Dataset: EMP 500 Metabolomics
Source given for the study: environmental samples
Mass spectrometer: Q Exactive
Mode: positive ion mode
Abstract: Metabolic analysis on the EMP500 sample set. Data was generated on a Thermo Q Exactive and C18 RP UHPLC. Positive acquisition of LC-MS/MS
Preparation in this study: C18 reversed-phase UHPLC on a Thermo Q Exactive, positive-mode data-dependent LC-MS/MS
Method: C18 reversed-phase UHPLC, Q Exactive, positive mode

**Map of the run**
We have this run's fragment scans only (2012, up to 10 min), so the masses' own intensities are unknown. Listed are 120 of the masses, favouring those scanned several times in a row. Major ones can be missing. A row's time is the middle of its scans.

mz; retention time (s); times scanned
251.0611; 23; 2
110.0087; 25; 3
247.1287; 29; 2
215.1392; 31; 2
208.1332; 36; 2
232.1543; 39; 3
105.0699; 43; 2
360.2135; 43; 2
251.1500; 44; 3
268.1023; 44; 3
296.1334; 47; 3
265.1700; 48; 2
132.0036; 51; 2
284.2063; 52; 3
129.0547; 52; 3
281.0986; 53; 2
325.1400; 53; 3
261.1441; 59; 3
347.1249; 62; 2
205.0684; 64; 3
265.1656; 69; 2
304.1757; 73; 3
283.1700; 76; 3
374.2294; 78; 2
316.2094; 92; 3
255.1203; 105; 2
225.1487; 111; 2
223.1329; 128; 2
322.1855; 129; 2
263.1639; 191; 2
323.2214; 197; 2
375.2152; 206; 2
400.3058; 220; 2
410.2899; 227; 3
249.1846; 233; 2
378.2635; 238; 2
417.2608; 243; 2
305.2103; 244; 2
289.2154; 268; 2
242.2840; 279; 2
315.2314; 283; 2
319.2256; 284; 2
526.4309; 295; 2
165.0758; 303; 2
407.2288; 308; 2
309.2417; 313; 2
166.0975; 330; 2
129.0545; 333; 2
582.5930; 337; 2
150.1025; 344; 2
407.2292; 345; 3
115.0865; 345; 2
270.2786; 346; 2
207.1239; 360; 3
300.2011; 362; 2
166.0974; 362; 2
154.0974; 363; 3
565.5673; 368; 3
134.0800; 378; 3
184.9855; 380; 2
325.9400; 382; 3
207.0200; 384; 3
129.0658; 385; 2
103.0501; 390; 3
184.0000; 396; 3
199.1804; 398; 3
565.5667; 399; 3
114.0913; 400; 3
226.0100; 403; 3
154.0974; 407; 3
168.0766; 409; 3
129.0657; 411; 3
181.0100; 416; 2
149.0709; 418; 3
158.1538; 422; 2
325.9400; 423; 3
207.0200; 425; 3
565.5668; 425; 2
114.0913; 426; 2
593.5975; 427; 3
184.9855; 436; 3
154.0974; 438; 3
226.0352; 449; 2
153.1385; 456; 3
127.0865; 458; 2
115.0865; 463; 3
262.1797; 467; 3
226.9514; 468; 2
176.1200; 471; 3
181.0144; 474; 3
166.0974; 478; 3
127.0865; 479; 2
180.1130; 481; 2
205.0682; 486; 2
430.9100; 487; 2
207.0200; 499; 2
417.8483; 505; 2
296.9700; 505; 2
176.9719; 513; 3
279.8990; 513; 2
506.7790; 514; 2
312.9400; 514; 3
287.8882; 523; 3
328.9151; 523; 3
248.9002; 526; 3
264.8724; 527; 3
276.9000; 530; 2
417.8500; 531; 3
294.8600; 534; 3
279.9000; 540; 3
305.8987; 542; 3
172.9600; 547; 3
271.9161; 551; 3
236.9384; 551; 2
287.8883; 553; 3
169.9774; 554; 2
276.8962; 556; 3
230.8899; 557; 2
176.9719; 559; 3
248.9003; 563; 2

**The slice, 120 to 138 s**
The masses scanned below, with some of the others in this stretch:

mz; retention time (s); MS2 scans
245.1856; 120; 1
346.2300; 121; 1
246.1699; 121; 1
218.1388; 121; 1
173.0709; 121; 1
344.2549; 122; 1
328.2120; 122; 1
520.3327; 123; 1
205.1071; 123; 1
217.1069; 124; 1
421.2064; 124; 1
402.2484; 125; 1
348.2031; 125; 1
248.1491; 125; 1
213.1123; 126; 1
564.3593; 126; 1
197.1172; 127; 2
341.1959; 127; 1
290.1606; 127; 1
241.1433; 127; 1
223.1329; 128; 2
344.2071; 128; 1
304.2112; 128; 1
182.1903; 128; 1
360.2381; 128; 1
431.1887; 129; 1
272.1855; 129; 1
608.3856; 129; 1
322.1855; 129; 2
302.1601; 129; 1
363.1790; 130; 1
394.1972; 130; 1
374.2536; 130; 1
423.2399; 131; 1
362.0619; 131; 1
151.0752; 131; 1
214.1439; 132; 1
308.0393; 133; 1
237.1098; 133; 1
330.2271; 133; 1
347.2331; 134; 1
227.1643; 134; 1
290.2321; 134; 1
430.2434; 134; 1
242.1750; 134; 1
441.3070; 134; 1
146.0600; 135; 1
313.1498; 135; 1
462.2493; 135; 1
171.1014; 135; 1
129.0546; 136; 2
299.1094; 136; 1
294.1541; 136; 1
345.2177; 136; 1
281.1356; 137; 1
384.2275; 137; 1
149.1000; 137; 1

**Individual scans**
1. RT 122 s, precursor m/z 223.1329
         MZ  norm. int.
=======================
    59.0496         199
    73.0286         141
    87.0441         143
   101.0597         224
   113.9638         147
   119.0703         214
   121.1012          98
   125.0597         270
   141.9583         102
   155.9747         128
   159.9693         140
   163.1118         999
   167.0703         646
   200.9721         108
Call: Likely formula C13H18O3 ([M+H]+, ion C13H19O3+). Estimated probability 0.75.
Peaks:
59.0496 = C3H7O+ loss of C10H12O2
73.0286 = C3H5O2+ loss of C10H14O
87.0441 = C4H7O2+ loss of C9H12O
101.0597 = C5H9O2+ loss of C8H10O
119.0703 = C5H11O3+ loss of C8H8
121.1012 = C9H13+ loss of C4H6O3
125.0597 = C7H9O2+ loss of C6H10O
163.1118 = C11H15O+ loss of C2H4O2
167.0703 = C9H11O3+ loss of C4H8

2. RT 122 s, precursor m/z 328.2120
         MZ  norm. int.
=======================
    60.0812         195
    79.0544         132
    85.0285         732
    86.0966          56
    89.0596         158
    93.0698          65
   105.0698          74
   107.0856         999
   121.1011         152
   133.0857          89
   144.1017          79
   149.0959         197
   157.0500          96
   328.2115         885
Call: Lipid: CAR 10:2;O (C17H29NO5, [M+H]+).
Peaks:
60.0812 = C3H10N+
79.0544 = C6H7+
85.0285 = C4H5O2+
86.0966 = C5H12N+
93.0698 = C7H9+
105.0698 = C8H9+
107.0856 = C8H11+
121.1011 = C9H13+
144.1017 = C7H14NO2+ loss of C10H16O3
149.0959 = C10H13O+ loss of C7H17NO4
157.0500 = C7H9O4+ loss of C10H21NO
328.2115 = precursor

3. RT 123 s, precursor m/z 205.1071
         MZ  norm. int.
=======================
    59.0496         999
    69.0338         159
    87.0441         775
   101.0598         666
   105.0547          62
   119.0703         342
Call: Likely formula C9H16O5 ([M+H]+, ion C9H17O5+). Estimated probability 0.98.
Peaks:
59.0496 = C3H7O+ loss of C6H10O4
69.0338 = C4H5O+ loss of C5H12O4
87.0441 = C4H7O2+ loss of C5H10O3
101.0598 = C5H9O2+ loss of C4H8O3
105.0547 = C4H9O3+ loss of C5H8O2
119.0703 = C5H11O3+ loss of C4H6O2
Structure candidates for C9H16O5 [M+H]+, most likely first:
[(2R)-4-methoxy-4-oxobutan-2-yl] (3R)-3-hydroxybutanoate, COC(=O)CC(C)OC(=O)CC(C)O (in silico) (11%)
none of these (89%)

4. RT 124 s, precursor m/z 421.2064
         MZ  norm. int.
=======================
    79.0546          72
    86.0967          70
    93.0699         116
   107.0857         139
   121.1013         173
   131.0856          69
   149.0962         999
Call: Ion formula probably C17H34NaO10+. This ion alone may not settle the call. Estimated probability 0.64.
Peaks:
79.0546 = C6H7+
93.0699 = C7H9+
107.0857 = C8H11+
121.1013 = C9H13+
131.0856 = C10H11+
149.0962 = C10H13O+

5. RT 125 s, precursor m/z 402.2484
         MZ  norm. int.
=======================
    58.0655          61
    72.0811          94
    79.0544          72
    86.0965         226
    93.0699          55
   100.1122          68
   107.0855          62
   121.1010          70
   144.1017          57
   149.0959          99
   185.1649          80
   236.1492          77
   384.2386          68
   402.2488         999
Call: Ion formula probably C20H36NO7+. A better scan would help confirm this. Estimated probability 0.64.
Peaks:
58.0655 = C3H8N+
72.0811 = C4H10N+
79.0544 = C6H7+
86.0965 = C5H12N+
93.0699 = C7H9+
100.1122 = C6H14N+
107.0855 = C8H11+
121.1010 = C9H13+
144.1017 = C7H14NO2+
149.0959 = C10H13O+
236.1492 = C10H22NO5+ loss of C10H14O2
384.2386 = C20H34NO6+ loss of H2O
402.2488 = precursor

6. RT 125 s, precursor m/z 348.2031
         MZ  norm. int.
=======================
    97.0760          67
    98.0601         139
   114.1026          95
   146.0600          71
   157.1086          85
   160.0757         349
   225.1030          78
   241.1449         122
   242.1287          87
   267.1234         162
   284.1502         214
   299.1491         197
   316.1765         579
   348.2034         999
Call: Losses from the precursor: CH4O to 316.1765. Low-mass fragments fit 97.0760 C5H9N2+. Candidate ion formulas, none certain: C17H26N5O3+ 0.28.

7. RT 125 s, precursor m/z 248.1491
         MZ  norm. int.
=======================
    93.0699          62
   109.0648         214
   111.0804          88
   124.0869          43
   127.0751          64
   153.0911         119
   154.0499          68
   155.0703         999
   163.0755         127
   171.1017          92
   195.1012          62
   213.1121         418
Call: Likely formula C11H18O5 ([M+NH4]+, ion C11H22NO5+). Estimated probability 0.99.
Peaks:
93.0699 = C7H9+
109.0648 = C7H9O+
111.0804 = C7H11O+ loss of C4H11NO4
127.0751 = C7H11O2+ loss of C4H11NO3
153.0911 = C9H13O2+
155.0703 = C8H11O3+
163.0755 = C10H11O2+
171.1017 = C9H15O3+ loss of C2H7NO2
195.1012 = C11H15O3+ loss of 2 H2O + NH3
213.1121 = C11H17O4+ loss of H2O + NH3

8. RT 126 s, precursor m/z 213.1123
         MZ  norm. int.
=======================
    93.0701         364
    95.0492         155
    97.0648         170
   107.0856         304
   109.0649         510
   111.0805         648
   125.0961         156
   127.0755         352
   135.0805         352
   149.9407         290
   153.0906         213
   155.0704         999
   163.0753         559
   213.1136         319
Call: Comes out with scan 7, and together they fit one molecule, C11H18O5, as [M+NH4]+ there and [M+H-H2O]+ here. The ion is then C11H17O4+.
Peaks:
93.0701 = C7H9+ loss of C4H8O4
95.0492 = C6H7O+ loss of C5H10O3
97.0648 = C6H9O+ loss of C5H8O3
107.0856 = C8H11+ loss of C3H6O4
109.0649 = C7H9O+ loss of C4H8O3
111.0805 = C7H11O+ loss of C4H6O3
125.0961 = C8H13O+ loss of C3H4O3
127.0755 = C7H11O2+ loss of C4H6O2
135.0805 = C9H11O+ loss of C2H6O3
153.0906 = C9H13O2+ loss of C2H4O2
155.0704 = C8H11O3+ loss of C3H6O
163.0753 = C10H11O2+
213.1136 = precursor

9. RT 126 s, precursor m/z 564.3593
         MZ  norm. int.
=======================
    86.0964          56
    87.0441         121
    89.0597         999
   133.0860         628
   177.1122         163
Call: The ion is C24H54NO13+. Estimated probability 1.00. Class: Organooxygen compounds.
Peaks:
87.0441 = C4H7O2+
89.0597 = C4H9O2+
133.0860 = C6H13O3+
177.1122 = C8H17O4+

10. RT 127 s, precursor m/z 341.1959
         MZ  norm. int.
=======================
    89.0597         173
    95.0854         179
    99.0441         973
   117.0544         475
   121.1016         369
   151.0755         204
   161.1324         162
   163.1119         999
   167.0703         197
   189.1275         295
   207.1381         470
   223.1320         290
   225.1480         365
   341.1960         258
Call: Losses from the precursor: C6H12O6 to 161.1324. Low-mass fragments fit 161.1324 C12H17+, 121.1016 C9H13+, 117.0544 C5H9O3+, 95.0854 C7H11+, 89.0597 C4H9O2+.

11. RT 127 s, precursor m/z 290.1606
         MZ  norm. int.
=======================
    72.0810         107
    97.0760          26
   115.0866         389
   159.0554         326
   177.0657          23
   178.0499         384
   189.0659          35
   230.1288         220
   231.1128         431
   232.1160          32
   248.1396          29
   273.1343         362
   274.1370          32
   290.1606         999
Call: Likely formula C14H19N5O2 ([M+H]+, ion C14H20N5O2+). Estimated probability 0.94.
Peaks:
72.0810 = C4H10N+
97.0760 = C5H9N2+ loss of C9H11N3O2
115.0866 = C5H11N2O+ loss of C9H9N3O
159.0554 = C9H7N2O+ loss of C5H13N3O
177.0657 = C9H9N2O2+ loss of C5H11N3
189.0659 = C10H9N2O2+ loss of C4H11N3
230.1288 = C13H16N3O+ loss of CH4N2O
231.1128 = C13H15N2O2+ loss of CH5N3
248.1396 = C13H18N3O2+ loss of CH2N2
273.1343 = C14H17N4O2+ loss of NH3
290.1606 = precursor

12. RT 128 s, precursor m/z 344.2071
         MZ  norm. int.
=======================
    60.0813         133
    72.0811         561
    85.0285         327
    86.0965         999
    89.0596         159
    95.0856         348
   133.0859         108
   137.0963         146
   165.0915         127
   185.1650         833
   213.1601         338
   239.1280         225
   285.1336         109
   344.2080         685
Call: A weak lead: CAR 10:2;O2, C17H29NO6, [M+H]+. Estimated probability 0.64.
Peaks:
60.0813 = C3H10N+
72.0811 = C4H10N+
85.0285 = C4H5O2+
86.0965 = C5H12N+
89.0596 = C4H9O2+
95.0856 = C7H11+
133.0859 = C6H13O3+
137.0963 = C9H13O+
165.0915 = C10H13O2+ loss of C7H17NO4
239.1280 = C13H19O4+ loss of C4H11NO2
285.1336 = C14H21O6+ loss of C3H9N
344.2080 = precursor

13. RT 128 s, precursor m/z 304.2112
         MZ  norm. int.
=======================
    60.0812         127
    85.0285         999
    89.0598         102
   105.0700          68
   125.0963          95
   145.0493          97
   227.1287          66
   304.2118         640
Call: [M+H]+ of CAR 8:0;O, C15H29NO5 (rule-based lipid annotation).
Peaks:
60.0812 = C3H10N+
85.0285 = C4H5O2+
89.0598 = C4H9O2+
105.0700 = C8H9+
125.0963 = C8H13O+ loss of C7H17NO4
145.0493 = C6H9O4+ loss of C9H21NO
227.1287 = C12H19O4+
304.2118 = precursor

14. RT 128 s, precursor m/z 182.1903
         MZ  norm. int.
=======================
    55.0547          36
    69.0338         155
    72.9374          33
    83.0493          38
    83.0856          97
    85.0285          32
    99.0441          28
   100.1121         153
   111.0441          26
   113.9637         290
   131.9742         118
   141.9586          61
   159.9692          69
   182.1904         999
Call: Ion formula probably C12H24N+.

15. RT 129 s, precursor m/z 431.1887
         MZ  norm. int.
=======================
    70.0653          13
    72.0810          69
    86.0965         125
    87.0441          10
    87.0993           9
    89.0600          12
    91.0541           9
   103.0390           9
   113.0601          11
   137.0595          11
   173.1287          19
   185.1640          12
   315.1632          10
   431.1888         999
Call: Low-mass fragments fit 113.0601 C6H9O2+, 103.0390 C4H7O3+, 91.0541 C7H7+, 89.0600 C4H9O2+, 87.0441 C4H7O2+, 86.0965 C5H12N+, 72.0810 C4H10N+, 70.0653 C4H8N+. Candidate ion formulas, none certain: C15H31N2O12+ 0.08.

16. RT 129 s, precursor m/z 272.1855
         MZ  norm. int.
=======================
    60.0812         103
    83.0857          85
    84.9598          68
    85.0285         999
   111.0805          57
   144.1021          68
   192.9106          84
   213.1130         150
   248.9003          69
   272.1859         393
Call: Lipid: CAR 7:1 (C14H25NO4, [M+H]+).
Peaks:
60.0812 = C3H10N+
83.0857 = C6H11+ loss of C8H15NO4
85.0285 = C4H5O2+ loss of C10H21NO2
111.0805 = C7H11O+ loss of C7H15NO3
144.1021 = C7H14NO2+ loss of C7H12O2
213.1130 = C11H17O4+ loss of C3H9N
272.1859 = precursor

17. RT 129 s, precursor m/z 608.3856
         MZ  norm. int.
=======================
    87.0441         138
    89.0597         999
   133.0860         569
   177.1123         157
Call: Formula C26H54O14, ion [M+NH4]+. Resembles HO-PEG13-OH (O(CCOCCO)CCOCCOCCOCCOCCOCCOCCOCCOCCOCCOCCO) but not peak for peak; possibly an isomer.
Peaks:
87.0441 = C4H7O2+
89.0597 = C4H9O2+
133.0860 = C6H13O3+
177.1123 = C8H17O4+

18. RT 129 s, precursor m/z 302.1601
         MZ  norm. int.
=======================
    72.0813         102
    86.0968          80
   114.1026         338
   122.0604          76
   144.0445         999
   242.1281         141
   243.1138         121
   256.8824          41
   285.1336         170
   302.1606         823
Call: Likely formula C15H19N5O2 ([M+H]+, ion C15H20N5O2+). Estimated probability 0.94.
Peaks:
72.0813 = C4H10N+
86.0968 = C5H12N+
114.1026 = C5H12N3+ loss of C10H8N2O2
122.0604 = C7H8NO+ loss of C8H12N4O
144.0445 = C9H6NO+ loss of C6H14N4O
242.1281 = C14H16N3O+ loss of CH4N2O
243.1138 = C14H15N2O2+ loss of CH5N3
285.1336 = C15H17N4O2+ loss of NH3
302.1606 = precursor
Structure candidates for C15H19N5O2 [M+H]+, most likely first:
N=C(N)NCCCCNC(=O)C(=O)c1c[nH]c2ccccc12 (in silico) (19%)
none of these (81%)

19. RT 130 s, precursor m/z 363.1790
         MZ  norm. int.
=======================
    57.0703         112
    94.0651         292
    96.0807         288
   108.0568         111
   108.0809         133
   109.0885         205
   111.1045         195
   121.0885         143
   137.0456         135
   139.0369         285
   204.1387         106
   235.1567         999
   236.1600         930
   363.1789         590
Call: Ion formula probably C20H27O6+. The call may need more than this one scan. Some main peaks are unassigned, so the spectrum may be mixed.

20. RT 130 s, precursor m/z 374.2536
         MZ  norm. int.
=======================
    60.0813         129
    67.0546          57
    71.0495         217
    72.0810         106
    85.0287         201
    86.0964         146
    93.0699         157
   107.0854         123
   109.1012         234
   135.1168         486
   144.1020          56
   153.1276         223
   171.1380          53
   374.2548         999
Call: Fragments are those of a acylcarnitine. Mass fits CAR 12:1;O2, C19H35NO6, as [M+H]+.
Peaks:
60.0813 = C3H10N+
67.0546 = C5H7+
71.0495 = C4H7O+
72.0810 = C4H10N+
85.0287 = C4H5O2+
86.0964 = C5H12N+
93.0699 = C7H9+
107.0854 = C8H11+
109.1012 = C8H13+
135.1168 = C10H15+
144.1020 = C7H14NO2+
153.1276 = C10H17O+
171.1380 = C10H19O2+
374.2548 = precursor

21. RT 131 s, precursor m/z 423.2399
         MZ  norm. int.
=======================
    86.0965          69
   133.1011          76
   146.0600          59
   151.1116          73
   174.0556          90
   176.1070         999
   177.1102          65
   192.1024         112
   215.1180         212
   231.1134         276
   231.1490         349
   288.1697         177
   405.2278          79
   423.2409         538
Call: Ion formula probably C24H31N4O3+. Estimated probability 0.81.
Peaks:
86.0965 = C5H12N+
133.1011 = C10H13+
146.0600 = C9H8NO+
151.1116 = C10H15O+
174.0556 = C10H8NO2+
176.1070 = C11H14NO+
192.1024 = C11H14NO2+
215.1180 = C13H15N2O+
231.1134 = C13H15N2O2+ loss of C11H16N2O
231.1490 = C14H19N2O+ loss of C10H12N2O2
288.1697 = C16H22N3O2+ loss of C8H9NO
405.2278 = C24H29N4O2+ loss of H2O
423.2409 = precursor

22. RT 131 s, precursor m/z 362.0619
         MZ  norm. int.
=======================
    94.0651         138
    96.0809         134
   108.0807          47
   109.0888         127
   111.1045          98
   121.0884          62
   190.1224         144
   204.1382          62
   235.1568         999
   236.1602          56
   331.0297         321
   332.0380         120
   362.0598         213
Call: Ion formula probably C18H13NNaO6+. This ion alone may not settle the call. Some main peaks are unassigned, so the spectrum may be mixed.

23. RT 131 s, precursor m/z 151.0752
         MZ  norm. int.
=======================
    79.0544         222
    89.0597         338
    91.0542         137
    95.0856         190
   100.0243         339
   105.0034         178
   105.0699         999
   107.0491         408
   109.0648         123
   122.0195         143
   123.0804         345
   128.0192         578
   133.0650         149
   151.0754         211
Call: The ion is C9H11O2+. Estimated probability 1.00.
Peaks:
79.0544 = C6H7+ loss of C3H4O2
91.0542 = C7H7+ loss of C2H4O2
95.0856 = C7H11+ loss of C2O2
105.0699 = C8H9+ loss of CH2O2
107.0491 = C7H7O+ loss of C2H4O
109.0648 = C7H9O+ loss of C2H2O
123.0804 = C8H11O+ loss of CO
133.0650 = C9H9O+ loss of H2O
151.0754 = precursor

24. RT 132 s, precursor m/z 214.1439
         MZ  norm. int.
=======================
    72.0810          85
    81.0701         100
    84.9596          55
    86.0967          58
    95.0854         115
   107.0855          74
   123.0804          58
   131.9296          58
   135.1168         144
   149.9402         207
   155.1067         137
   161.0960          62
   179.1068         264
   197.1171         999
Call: Likely formula C11H16O3 ([M+NH4]+, ion C11H20NO3+). Estimated probability 0.99.
Peaks:
81.0701 = C6H9+ loss of C5H11NO3
95.0854 = C7H11+ loss of C4H9NO3
107.0855 = C8H11+ loss of C3H9NO3
123.0804 = C8H11O+ loss of C3H9NO2
135.1168 = C10H15+ loss of CH5NO3
155.1067 = C9H15O2+ loss of C2H5NO
161.0960 = C11H13O+ loss of 2 H2O + NH3
179.1068 = C11H15O2+ loss of H2O + NH3
197.1171 = C11H17O3+ loss of NH3
Structure candidates for C11H16O3 [M+NH4]+, most likely first:
Loliolide, CC1(C)CC(O)CC2(C)OC(=O)C=C12 (17%)
CC(=O)CC1C(=O)OC2CCCCC21 (3%)
3-acetyl-3-pent-4-enyloxolan-2-one, C=CCCCC1(C(C)=O)CCOC1=O (3%)
none of these (77%)

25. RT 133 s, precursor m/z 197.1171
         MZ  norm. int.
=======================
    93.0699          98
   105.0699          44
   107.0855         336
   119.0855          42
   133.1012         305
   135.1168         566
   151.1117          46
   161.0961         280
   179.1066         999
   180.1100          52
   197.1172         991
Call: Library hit: Loliolide; C11H16O3; [M+H]+; CC1(C)CC(O)CC2(C)OC(=O)C=C12. Class: Organoheterocyclic compounds / Benzofurans.
Peaks:
93.0699 = C7H9+ loss of C4H8O3
105.0699 = C8H9+ loss of C3H8O3
107.0855 = C8H11+ loss of C3H6O3
119.0855 = C9H11+ loss of C2H6O3
133.1012 = C10H13+ loss of CH2O2 + H2O
135.1168 = C10H15+ loss of CH2O3
151.1117 = C10H15O+ loss of CH2O2
161.0961 = C11H13O+ loss of 2 H2O
179.1066 = C11H15O2+ loss of H2O
197.1172 = precursor

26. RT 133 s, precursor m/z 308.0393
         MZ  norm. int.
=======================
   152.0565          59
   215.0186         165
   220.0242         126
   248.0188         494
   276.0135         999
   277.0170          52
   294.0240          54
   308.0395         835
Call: Precursor ion composition C13H10NO8+; no structure assigned.
Peaks:
215.0186 = C8H7O7+ loss of C5H3NO
220.0242 = C10H6NO5+ loss of C3H4O3
248.0188 = C11H6NO6+ loss of C2H4O2
294.0240 = C12H8NO8+ loss of CH2
308.0395 = precursor

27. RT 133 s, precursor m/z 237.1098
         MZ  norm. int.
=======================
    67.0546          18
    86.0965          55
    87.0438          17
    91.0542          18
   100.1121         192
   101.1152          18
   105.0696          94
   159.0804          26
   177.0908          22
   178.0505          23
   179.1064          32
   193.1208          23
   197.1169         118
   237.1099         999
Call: Losses from the precursor: CO2 to 193.1208. Low-mass fragments fit 100.1121 C6H14N+, 87.0438 C4H7O2+, 86.0965 C5H12N+, 67.0546 C5H7+.

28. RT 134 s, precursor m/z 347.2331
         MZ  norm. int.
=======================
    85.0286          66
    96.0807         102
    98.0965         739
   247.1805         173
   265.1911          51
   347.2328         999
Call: Likely formula C20H30N2O3 ([M+H]+, ion C20H31N2O3+). Estimated probability 0.84.
Peaks:
85.0286 = C4H5O2+
96.0807 = C6H10N+
98.0965 = C6H12N+
247.1805 = C15H23N2O+ loss of C5H8O2
265.1911 = C15H25N2O2+ loss of C5H6O
347.2328 = precursor

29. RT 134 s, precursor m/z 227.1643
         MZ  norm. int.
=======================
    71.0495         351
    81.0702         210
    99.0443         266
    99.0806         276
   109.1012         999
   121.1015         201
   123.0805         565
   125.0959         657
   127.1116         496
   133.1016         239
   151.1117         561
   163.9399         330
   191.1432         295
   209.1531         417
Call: Losses from the precursor: H2O to 209.1531, 2 H2O to 191.1432. Low-mass fragments fit 121.1015 C9H13+, 109.1012 C8H13+, 99.0443 C5H7O2+, 81.0702 C6H9+, 71.0495 C4H7O+.

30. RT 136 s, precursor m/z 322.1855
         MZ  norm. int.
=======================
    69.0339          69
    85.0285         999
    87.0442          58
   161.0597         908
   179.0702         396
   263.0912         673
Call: Ion formula probably C14H28NO7+. A better scan would help confirm this. Estimated probability 0.79.
Peaks:
69.0339 = C4H5O+
85.0285 = C4H5O2+
87.0442 = C4H7O2+
161.0597 = C10H9O2+

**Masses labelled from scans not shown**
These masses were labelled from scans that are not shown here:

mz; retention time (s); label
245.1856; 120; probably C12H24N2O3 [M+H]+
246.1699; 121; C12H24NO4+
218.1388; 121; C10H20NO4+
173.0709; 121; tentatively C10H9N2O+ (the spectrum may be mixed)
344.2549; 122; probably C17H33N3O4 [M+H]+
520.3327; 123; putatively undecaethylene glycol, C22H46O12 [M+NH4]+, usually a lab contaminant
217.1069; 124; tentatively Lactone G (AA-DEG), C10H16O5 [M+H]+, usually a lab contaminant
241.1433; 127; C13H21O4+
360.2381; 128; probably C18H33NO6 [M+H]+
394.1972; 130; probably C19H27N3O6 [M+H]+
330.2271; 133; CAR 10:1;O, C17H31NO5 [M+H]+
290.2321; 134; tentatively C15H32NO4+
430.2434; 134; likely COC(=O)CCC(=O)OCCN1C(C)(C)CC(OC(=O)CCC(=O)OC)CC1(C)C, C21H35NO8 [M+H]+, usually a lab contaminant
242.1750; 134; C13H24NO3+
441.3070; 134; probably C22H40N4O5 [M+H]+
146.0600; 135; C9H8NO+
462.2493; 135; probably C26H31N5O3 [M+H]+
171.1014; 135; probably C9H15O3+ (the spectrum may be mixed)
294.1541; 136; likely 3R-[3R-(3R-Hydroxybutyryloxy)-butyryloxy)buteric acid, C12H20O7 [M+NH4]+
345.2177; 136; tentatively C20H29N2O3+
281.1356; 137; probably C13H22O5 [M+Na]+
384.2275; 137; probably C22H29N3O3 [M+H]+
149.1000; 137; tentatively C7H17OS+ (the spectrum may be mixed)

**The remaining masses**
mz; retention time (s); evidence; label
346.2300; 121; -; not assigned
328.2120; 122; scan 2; CAR 10:2;O, C17H29NO5 [M+H]+
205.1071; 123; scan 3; probably C9H16O5 [M+H]+
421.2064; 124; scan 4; tentatively C17H34NaO10+
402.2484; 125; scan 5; tentatively C20H36NO7+
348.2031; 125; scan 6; not assigned
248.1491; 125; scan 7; probably C11H18O5 [M+NH4]+
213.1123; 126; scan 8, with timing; probably [M+H-H2O]+ of the molecule that gives 248.1491 (C11H18O5)
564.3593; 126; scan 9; C24H54NO13+
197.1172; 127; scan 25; putatively Loliolide, C11H16O3 [M+H]+
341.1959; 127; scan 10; not assigned
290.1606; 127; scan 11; probably C14H19N5O2 [M+H]+
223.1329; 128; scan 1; probably C13H18O3 [M+H]+
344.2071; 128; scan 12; tentatively CAR 10:2;O2, C17H29NO6 [M+H]+
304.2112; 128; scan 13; CAR 8:0;O, C15H29NO5 [M+H]+
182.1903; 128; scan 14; tentatively C12H24N+
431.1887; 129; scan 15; not assigned
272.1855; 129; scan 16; CAR 7:1, C14H25NO4 [M+H]+
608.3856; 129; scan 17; tentatively HO-PEG13-OH or an isomer, C26H54O14 [M+NH4]+, usually a lab contaminant
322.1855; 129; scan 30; tentatively C14H28NO7+
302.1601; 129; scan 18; probably C15H19N5O2 [M+H]+
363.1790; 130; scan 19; tentatively C20H27O6+ (the spectrum may be mixed)
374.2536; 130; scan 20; CAR 12:1;O2, C19H35NO6 [M+H]+
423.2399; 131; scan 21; tentatively C24H31N4O3+
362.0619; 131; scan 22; tentatively C18H13NNaO6+ (the spectrum may be mixed)
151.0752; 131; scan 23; C9H11O2+
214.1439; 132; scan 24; probably C11H16O3 [M+NH4]+
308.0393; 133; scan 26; C13H10NO8+
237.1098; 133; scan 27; not assigned
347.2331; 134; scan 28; probably C20H30N2O3 [M+H]+
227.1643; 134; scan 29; not assigned
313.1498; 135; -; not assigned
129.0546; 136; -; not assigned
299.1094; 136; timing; probably [M+Na]+ of the molecule that gives 294.1541 (C12H20O7)

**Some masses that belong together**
- At 125 s, 2 masses probably come from one molecule, C11H18O5: 248.1491 [M+NH4]+ and 213.1123 [M+H-H2O]+.
- At 136 s, 2 masses probably come from one molecule, likely 3R-[3R-(3R-Hydroxybutyryloxy)-butyryloxy)buteric acid (C12H20O7): 294.1541 [M+NH4]+ and 299.1094 [M+Na]+.